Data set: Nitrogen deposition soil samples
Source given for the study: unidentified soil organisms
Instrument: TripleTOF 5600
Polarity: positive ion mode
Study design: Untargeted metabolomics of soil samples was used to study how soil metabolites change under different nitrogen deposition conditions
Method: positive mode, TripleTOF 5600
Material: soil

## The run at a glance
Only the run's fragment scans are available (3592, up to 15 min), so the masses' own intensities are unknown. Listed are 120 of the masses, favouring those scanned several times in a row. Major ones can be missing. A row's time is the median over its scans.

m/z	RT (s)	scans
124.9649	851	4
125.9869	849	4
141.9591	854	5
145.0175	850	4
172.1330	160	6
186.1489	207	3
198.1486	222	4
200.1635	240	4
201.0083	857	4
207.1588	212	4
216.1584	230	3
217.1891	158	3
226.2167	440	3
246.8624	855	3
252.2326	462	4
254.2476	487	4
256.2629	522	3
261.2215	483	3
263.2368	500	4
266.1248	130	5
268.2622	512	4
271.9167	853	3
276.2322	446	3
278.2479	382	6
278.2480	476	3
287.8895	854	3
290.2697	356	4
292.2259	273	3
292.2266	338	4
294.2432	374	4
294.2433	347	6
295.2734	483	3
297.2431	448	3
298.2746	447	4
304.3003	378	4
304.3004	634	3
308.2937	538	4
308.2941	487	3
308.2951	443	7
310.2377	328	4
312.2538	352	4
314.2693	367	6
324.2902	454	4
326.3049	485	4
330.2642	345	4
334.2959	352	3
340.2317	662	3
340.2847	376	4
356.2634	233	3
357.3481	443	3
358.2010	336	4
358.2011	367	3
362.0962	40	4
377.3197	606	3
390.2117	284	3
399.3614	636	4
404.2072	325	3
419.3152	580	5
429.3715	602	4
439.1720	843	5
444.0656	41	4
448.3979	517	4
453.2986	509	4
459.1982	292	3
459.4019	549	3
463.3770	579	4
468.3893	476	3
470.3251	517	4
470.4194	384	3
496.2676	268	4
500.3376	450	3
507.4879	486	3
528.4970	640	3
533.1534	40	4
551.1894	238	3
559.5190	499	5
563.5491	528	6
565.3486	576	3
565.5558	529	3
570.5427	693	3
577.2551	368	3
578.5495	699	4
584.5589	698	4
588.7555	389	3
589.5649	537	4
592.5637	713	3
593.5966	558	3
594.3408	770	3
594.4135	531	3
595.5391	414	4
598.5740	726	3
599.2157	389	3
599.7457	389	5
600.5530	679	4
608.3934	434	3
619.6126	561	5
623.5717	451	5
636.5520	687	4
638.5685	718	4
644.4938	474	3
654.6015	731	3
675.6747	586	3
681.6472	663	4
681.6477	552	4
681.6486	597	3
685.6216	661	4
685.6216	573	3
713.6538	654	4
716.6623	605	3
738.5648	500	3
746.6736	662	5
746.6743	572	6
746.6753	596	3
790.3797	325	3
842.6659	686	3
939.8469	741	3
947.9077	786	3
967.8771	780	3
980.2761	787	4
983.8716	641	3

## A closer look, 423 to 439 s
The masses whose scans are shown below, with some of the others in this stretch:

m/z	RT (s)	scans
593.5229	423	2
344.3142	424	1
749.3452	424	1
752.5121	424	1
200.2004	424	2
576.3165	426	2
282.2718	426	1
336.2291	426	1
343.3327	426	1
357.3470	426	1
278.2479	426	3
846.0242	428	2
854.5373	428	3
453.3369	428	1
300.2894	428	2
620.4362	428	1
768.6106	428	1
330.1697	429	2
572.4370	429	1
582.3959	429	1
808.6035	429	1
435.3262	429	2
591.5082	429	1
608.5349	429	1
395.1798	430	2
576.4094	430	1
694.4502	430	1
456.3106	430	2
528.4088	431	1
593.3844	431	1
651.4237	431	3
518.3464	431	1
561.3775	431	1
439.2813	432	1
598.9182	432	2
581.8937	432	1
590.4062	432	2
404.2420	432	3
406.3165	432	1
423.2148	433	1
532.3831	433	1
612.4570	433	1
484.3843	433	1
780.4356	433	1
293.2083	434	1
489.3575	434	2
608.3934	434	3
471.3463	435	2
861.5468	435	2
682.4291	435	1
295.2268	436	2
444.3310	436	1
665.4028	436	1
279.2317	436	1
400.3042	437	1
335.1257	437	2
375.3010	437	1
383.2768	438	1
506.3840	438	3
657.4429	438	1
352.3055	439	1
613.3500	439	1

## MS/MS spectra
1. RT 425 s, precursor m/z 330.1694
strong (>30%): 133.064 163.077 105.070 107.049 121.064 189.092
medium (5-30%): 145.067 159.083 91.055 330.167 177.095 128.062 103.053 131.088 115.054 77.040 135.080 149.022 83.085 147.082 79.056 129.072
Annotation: C19H20O4, [M+NH4]+: 2,2`-{Methylenebis[(4,1-phenylene)oxymethylene]}bis(oxirane) or an isomer (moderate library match). c1cc(OCC2CO2)ccc1Cc1ccc(OCC2CO2)cc1.
Assigned peaks: 330.167 C19H24NO4+ precursor; 189.092 C12H13O2+; 163.077 C10H11O2+; 147.082 C10H11O+; 133.064 C9H9O+; 121.064 C8H9O+; 115.054 C9H7+; 107.049 C7H7O+; 103.053 C8H7+; 91.055 C7H7+

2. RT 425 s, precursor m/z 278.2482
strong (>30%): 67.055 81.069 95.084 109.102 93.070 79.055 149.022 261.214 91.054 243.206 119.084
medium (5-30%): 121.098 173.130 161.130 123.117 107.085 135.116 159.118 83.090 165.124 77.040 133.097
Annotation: Ion formula C18H32NO+; adduct and structure open. Confidence 0.98.
Assigned peaks: 135.116 C10H15+; 123.117 C9H15+; 119.084 C9H11+; 109.102 C8H13+; 107.085 C8H11+; 95.084 C7H11+; 93.070 C7H9+; 91.054 C7H7+; 81.069 C6H9+; 79.055 C6H7+; 77.040 C6H5+; 67.055 C5H7+

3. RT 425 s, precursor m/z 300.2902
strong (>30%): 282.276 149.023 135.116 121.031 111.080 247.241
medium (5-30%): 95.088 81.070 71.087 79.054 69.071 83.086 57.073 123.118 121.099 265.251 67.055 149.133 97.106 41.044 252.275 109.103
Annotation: Ion formula C18H38NO2+; adduct and structure open. Confidence 1.00.
Assigned peaks: 265.251 C18H33O+ loss of H2O + NH3; 247.241 C18H31+ loss of 2 H2O + NH3; 149.133 C11H17+; 135.116 C10H15+; 123.118 C9H15+; 111.080 C7H11O+; 109.103 C8H13+; 83.086 C6H11+; 81.070 C6H9+; 79.054 C6H7+; 71.087 C5H11+; 69.071 C5H9+; 67.055 C5H7+

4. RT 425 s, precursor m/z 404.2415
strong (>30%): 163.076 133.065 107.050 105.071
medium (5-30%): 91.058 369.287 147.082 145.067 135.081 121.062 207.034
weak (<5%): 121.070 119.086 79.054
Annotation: Ion formula C23H34NO5+; adduct and structure open. Confidence 0.98.
Assigned peaks: 163.076 C10H11O2+; 135.081 C9H11O+; 133.065 C9H9O+; 119.086 C9H11+; 107.050 C7H7O+; 105.071 C8H9+

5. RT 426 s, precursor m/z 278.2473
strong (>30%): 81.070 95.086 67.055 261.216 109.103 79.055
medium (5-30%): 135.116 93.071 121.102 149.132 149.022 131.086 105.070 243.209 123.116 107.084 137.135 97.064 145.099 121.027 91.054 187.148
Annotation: A weak lead: FA 18:3 amide, C18H31NO, [M+H]+. Confidence 0.66.
Assigned peaks: 243.209 C18H27+ loss of H2O + NH3; 149.132 C11H17+; 135.116 C10H15+; 131.086 C10H11+; 123.116 C9H15+; 121.102 C9H13+; 109.103 C8H13+; 107.084 C8H11+; 105.070 C8H9+; 97.064 C6H9O+; 95.086 C7H11+; 93.071 C7H9+; 91.054 C7H7+; 81.070 C6H9+; 79.055 C6H7+; 67.055 C5H7+

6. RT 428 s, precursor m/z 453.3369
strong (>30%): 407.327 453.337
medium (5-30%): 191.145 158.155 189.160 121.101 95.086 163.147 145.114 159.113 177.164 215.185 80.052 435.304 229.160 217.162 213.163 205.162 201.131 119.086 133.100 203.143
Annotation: Ion formula C30H45O3+; adduct and structure open. Confidence 0.97.
Assigned peaks: 453.337 C30H45O3+ precursor; 407.327 C29H43O+ loss of CH2O2; 229.160 C16H21O+; 213.163 C16H21+; 203.143 C14H19O+; 191.145 C13H19O+; 177.164 C13H21+; 163.147 C12H19+; 133.100 C10H13+; 121.101 C9H13+; 119.086 C9H11+; 95.086 C7H11+

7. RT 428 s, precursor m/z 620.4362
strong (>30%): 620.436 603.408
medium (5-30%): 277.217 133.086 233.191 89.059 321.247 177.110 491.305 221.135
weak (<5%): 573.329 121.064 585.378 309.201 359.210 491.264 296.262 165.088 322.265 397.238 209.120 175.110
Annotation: Ion C32H62NO10+, likely [M+NH4]+ of C32H58O10; structure open. Confidence 0.75. Likely class: Phenol ethers.
Candidates for C32H58O10 [M+NH4]+, with the chance of each: CCCCCCCCc1ccc(OCCOCCOCCOCCOCCOCCOCCOCCOCCO)cc1: 0.38; CC(C)CCCCCc1ccc(OCCOCCOCCOCCOCCOCCOCCOCCOCCO)cc1: 0.11; CCCCCCCCc1ccccc1OCCOCCOCCOCCOCCOCCOCCOCCOCCO: 0.04; something else: 0.47
Assigned peaks: 620.436 C32H62NO10+ precursor; 603.408 C32H59O10+ loss of NH3; 359.210 C18H31O7+; 277.217 C18H29O2+; 233.191 C16H25O+; 175.110 C12H15O+; 133.086 C6H13O3+; 121.064 C8H9O+; 89.059 C4H9O2+

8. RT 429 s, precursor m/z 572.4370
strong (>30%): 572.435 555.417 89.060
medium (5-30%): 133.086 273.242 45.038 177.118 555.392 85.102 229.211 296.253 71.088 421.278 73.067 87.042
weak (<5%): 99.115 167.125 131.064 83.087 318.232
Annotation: Ion formula C28H62NO10+; adduct and structure open. This scan alone may not settle the call.

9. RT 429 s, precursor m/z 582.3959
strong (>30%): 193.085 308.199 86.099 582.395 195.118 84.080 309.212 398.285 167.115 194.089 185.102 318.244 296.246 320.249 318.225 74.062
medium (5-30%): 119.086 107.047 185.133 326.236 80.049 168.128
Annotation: Low-mass fragments fit 119.086 C9H11+, 84.080 C5H10N+. No confident formula. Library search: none.

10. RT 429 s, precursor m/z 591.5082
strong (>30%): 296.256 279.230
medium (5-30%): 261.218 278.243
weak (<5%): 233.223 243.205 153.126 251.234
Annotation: Ion formula probably C36H67N2O4+. Confidence 0.84.
Assigned peaks: 296.256 C18H34NO2+; 261.218 C13H29N2O3+; 243.205 C13H27N2O2+; 233.223 C12H29N2O2+

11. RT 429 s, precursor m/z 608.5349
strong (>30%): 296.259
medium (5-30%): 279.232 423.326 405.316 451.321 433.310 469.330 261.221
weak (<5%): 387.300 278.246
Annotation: Ion formula probably C36H70N3O4+. Another ion of the same compound would help confirm this. Confidence 0.81.
Assigned peaks: 423.326 C24H43N2O4+; 296.259 C18H34NO2+; 279.232 C18H31O2+; 261.221 C18H29O+

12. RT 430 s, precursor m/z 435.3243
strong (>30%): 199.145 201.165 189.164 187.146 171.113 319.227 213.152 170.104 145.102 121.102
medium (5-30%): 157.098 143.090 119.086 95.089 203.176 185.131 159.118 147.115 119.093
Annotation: Ion formula C30H43O2+; adduct and structure open.

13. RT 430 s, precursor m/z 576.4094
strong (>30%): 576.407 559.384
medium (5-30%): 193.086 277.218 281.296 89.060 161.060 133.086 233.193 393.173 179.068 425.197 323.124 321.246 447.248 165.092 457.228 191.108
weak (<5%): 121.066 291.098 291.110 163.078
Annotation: Ion C30H58NO9+, likely [M+NH4]+ of C30H54O9; structure open. This scan alone may not settle the call. Confidence 0.91.
Candidates for C30H54O9 [M+NH4]+, with the chance of each: Anapoe-X-114, CC(C)(C)CC(C)(C)c1ccc(OCCOCCOCCOCCOCCOCCOCCOCCO)cc1: 0.37; CCCCCCCCc1ccc(OCCOCCOCCOCCOCCOCCOCCOCCO)cc1: 0.06; something else: 0.57
Assigned peaks: 576.407 C30H58NO9+ precursor; 559.384 C30H55O9+ loss of NH3; 277.218 C18H29O2+; 193.086 C11H13O3+; 191.108 C12H15O2+; 165.092 C10H13O2+; 161.060 C10H9O2+; 133.086 C6H13O3+; 121.066 C8H9O+; 89.060 C4H9O2+

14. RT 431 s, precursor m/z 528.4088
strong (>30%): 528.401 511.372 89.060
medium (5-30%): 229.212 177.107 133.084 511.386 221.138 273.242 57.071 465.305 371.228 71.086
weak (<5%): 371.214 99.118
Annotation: Low-mass fragments fit 89.060 C4H9O2+, 71.086 C5H11+, 57.071 C4H9+. No confident formula. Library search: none.

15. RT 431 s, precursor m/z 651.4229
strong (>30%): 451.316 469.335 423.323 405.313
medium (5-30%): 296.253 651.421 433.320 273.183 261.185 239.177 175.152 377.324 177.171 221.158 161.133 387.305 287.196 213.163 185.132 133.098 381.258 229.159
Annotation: Low-mass fragments fit 161.133 C12H17+. No confident formula. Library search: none.

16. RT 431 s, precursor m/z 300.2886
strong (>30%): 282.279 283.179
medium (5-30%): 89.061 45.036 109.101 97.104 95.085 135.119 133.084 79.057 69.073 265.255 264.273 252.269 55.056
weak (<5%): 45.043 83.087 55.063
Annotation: Ion formula C18H38NO2+; adduct and structure open. Confidence 1.00.
Assigned peaks: 282.279 C18H36NO+ loss of H2O; 265.255 C18H33O+ loss of H2O + NH3; 252.269 C17H34N+ loss of CH4O2; 109.101 C8H13+; 95.085 C7H11+; 83.087 C6H11+

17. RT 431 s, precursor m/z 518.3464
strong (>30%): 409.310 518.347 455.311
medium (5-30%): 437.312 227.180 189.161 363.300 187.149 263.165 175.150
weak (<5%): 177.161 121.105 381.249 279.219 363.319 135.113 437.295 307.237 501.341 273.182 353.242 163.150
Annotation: Ion formula probably C30H48NO6+. Confidence 0.57.
Assigned peaks: 518.347 C30H48NO6+ precursor; 409.310 C28H41O2+; 263.165 C16H23O3+; 227.180 C17H23+; 187.149 C14H19+

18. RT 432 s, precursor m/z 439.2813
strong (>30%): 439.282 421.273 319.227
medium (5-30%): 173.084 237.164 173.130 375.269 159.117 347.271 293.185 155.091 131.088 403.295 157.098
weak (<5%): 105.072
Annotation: Precursor loses H2O to 421.273. Low-mass fragments fit 159.117 C12H15+. No confident formula. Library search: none.

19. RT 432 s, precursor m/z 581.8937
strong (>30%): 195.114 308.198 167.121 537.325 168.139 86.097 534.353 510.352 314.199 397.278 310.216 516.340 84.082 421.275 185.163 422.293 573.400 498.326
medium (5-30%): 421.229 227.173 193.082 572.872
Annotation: Low-mass fragments fit 86.097 C5H12N+, 84.082 C5H10N+. No confident formula. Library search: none.

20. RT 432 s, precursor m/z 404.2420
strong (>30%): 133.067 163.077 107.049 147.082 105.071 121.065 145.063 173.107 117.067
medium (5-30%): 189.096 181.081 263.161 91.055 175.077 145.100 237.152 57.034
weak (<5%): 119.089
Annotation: Ion C23H34NO5+, likely [M+NH4]+ of C23H30O5; structure open. This scan alone may not settle the call. Confidence 0.72.
Assigned peaks: 147.082 C10H11O+; 145.063 C10H9O+; 121.065 C8H9O+; 107.049 C7H7O+; 105.071 C8H9+; 91.055 C7H7+; 57.034 C3H5O+

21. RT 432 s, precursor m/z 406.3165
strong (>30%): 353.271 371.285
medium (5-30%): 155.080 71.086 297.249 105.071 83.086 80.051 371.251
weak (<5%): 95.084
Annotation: Low-mass fragments fit 83.086 C6H11+, 80.051 C5H6N+, 71.086 C5H11+. No confident formula. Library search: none.

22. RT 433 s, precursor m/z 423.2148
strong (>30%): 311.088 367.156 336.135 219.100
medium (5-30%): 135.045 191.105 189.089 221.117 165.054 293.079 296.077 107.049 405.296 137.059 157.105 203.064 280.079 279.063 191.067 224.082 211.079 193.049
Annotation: Ion C26H31O5+, likely [M+H]+ of C26H30O5; structure open. Confidence 0.90.
Candidates for C26H30O5 [M+H]+, with the chance of each: 1-Methoxyficifolinol, COc1c(CC=C(C)C)c(O)cc2c1C1Oc3cc(O)c(CC=C(C)C)cc3C1CO2: 0.16; 1-Methoxyerythrabyssin Ii, COc1c(CC=C(C)C)c(O)cc2c1C1Oc3c(ccc(O)c3CC=C(C)C)C1CO2: 0.07; COc1c2c(cc(O)c1CC=C(C)C)OCC(c1ccc(O)c(CC=C(C)C)c1O)=C2: 0.04; COc1c(O)cc2c(c1CC=C(C)C)OC1c3ccc(O)c(CC=C(C)C)c3OCC21 (in silico): 0.03; something else: 0.70
Assigned peaks: 367.156 C22H23O5+ loss of C4H8; 293.079 C18H13O4+; 279.063 C17H11O4+; 221.117 C13H17O3+; 219.100 C13H15O3+; 193.049 C10H9O4+; 191.105 C12H15O2+; 165.054 C9H9O3+; 137.059 C8H9O2+; 135.045 C8H7O2+; 107.049 C7H7O+

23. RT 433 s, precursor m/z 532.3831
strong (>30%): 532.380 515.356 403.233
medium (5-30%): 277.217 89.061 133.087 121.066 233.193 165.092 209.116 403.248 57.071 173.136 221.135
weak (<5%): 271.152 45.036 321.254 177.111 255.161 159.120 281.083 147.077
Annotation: [M+NH4]+ of C28H50O8, probably CC(C)(C)CC(C)(C)c1ccc(OCCOCCOCCOCCOCCOCCOCCO)cc1. Confidence 0.76. Likely class: Benzene and substituted derivatives.
Candidates for C28H50O8 [M+NH4]+, with the chance of each: CC(C)(C)CC(C)(C)c1ccc(OCCOCCOCCOCCOCCOCCOCCO)cc1: 0.76; something else: 0.24
Assigned peaks: 532.380 C28H54NO8+ precursor; 515.356 C28H51O8+ loss of NH3; 403.233 C20H35O8+ (*c1ccc(OCCOCCOCCOCCOCCOCCOCCO)cc1); 277.217 C18H29O2+ (*CCOCCOc1ccc(C(C)(C)CC(C)(C)C)cc1); 271.152 C14H23O5+; 255.161 C14H23O4+; 209.116 C12H17O3+; 165.092 C10H13O2+; 121.066 C8H9O+; 57.071 C4H9+ (*C(C)(C)C)

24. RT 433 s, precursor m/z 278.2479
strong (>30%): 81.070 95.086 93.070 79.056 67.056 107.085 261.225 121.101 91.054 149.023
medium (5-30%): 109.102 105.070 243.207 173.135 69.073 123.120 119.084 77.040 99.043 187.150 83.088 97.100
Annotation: Ion formula C18H32NO+; adduct and structure open. Confidence 0.98.
Assigned peaks: 121.101 C9H13+; 119.084 C9H11+; 109.102 C8H13+; 107.085 C8H11+; 105.070 C8H9+; 97.100 C7H13+; 95.086 C7H11+; 93.070 C7H9+; 91.054 C7H7+; 81.070 C6H9+; 67.056 C5H7+

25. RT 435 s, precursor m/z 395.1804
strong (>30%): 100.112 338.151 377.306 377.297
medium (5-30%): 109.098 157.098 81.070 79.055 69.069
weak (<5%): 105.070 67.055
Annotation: Low-mass fragments fit 100.112 C6H14N+, 79.055 C6H7+, 69.069 C5H9+. No confident formula. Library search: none.

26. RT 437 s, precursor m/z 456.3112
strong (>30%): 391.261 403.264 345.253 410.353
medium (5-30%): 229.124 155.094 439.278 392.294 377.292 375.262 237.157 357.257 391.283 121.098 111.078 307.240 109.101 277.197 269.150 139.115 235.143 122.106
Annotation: Ion formula probably C28H42NO4+. Confidence 0.60.
Assigned peaks: 403.264 C28H35O2+ loss of 2 H2O + NH3; 392.294 C27H38NO+ loss of CH2O2 + H2O; 391.283 C24H39O4+ loss of C4H3N; 391.261 C27H35O2+; 357.257 C27H33+; 307.240 C23H31+; 277.197 C21H25+; 229.124 C15H17O2+; 109.101 C8H13+

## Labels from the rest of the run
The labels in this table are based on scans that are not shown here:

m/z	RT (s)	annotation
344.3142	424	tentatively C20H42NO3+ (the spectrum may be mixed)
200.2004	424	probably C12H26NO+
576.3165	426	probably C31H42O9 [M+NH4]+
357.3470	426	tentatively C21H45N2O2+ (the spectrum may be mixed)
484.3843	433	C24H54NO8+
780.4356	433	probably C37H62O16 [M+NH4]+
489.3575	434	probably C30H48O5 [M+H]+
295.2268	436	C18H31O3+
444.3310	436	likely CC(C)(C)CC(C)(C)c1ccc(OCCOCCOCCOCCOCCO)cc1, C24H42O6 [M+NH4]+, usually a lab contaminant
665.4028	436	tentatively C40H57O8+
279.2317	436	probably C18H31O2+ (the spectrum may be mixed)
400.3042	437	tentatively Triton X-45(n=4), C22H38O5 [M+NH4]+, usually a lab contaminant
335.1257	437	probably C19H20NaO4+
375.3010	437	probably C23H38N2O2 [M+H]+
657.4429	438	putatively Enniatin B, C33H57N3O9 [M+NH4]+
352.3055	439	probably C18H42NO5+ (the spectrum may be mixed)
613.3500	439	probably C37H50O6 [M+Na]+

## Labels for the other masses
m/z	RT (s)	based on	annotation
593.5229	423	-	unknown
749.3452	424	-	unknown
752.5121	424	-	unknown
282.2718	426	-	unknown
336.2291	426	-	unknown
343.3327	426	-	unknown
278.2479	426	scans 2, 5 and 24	tentatively FA 18:3 amide, C18H31NO [M+H]+
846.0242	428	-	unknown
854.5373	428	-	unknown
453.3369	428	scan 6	C30H45O3+
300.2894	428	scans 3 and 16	C18H38NO2+
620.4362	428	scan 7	probably C32H58O10 [M+NH4]+
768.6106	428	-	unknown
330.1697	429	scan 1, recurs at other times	tentatively 2,2`-{Methylenebis[(4,1-phenylene)oxymethylene]}bis(oxirane) or an isomer, C19H20O4 [M+NH4]+, usually a lab contaminant (perhaps background, or a peak's tail)
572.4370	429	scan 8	probably C28H62NO10+
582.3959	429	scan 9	unknown
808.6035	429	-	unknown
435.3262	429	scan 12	probably C30H43O2+
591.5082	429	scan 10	tentatively C36H67N2O4+
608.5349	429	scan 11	tentatively C36H70N3O4+
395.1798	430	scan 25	unknown
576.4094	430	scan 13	probably C30H54O9 [M+NH4]+
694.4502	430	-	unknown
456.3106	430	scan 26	tentatively C28H42NO4+
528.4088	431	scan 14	unknown
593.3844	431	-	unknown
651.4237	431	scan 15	unknown
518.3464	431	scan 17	tentatively C30H48NO6+
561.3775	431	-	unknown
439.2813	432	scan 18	unknown
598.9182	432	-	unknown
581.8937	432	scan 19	unknown
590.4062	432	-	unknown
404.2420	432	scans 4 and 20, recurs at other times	probably C23H30O5 [M+NH4]+ (perhaps background, or a peak's tail)
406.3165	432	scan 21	unknown
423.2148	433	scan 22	probably C26H30O5 [M+H]+
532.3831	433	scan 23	likely CC(C)(C)CC(C)(C)c1ccc(OCCOCCOCCOCCOCCOCCOCCO)cc1, C28H50O8 [M+NH4]+, usually a lab contaminant
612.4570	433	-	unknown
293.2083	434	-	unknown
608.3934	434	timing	probably [M+NH4]+ of the molecule that gives 613.3500 (C37H50O6)
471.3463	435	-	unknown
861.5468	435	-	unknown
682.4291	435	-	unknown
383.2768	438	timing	probably [M+H]+ of the molecule that gives 400.3042 (tentatively Triton X-45(n=4)), usually a lab contaminant
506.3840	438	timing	probably [M+NH4]+ of the molecule that gives 489.3575 (C30H48O5)

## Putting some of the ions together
- At 434 s, 2 masses probably come from one molecule, C30H48O5: 489.3575 [M+H]+ and 506.3840 [M+NH4]+.
- At 437 s, 2 masses probably come from one molecule, tentatively Triton X-45(n=4) (C22H38O5), usually a lab contaminant: 400.3042 [M+NH4]+ and 383.2768 [M+H]+.
- At 439 s, 2 masses probably come from one molecule, C37H50O6: 613.3500 [M+Na]+ and 608.3934 [M+NH4]+.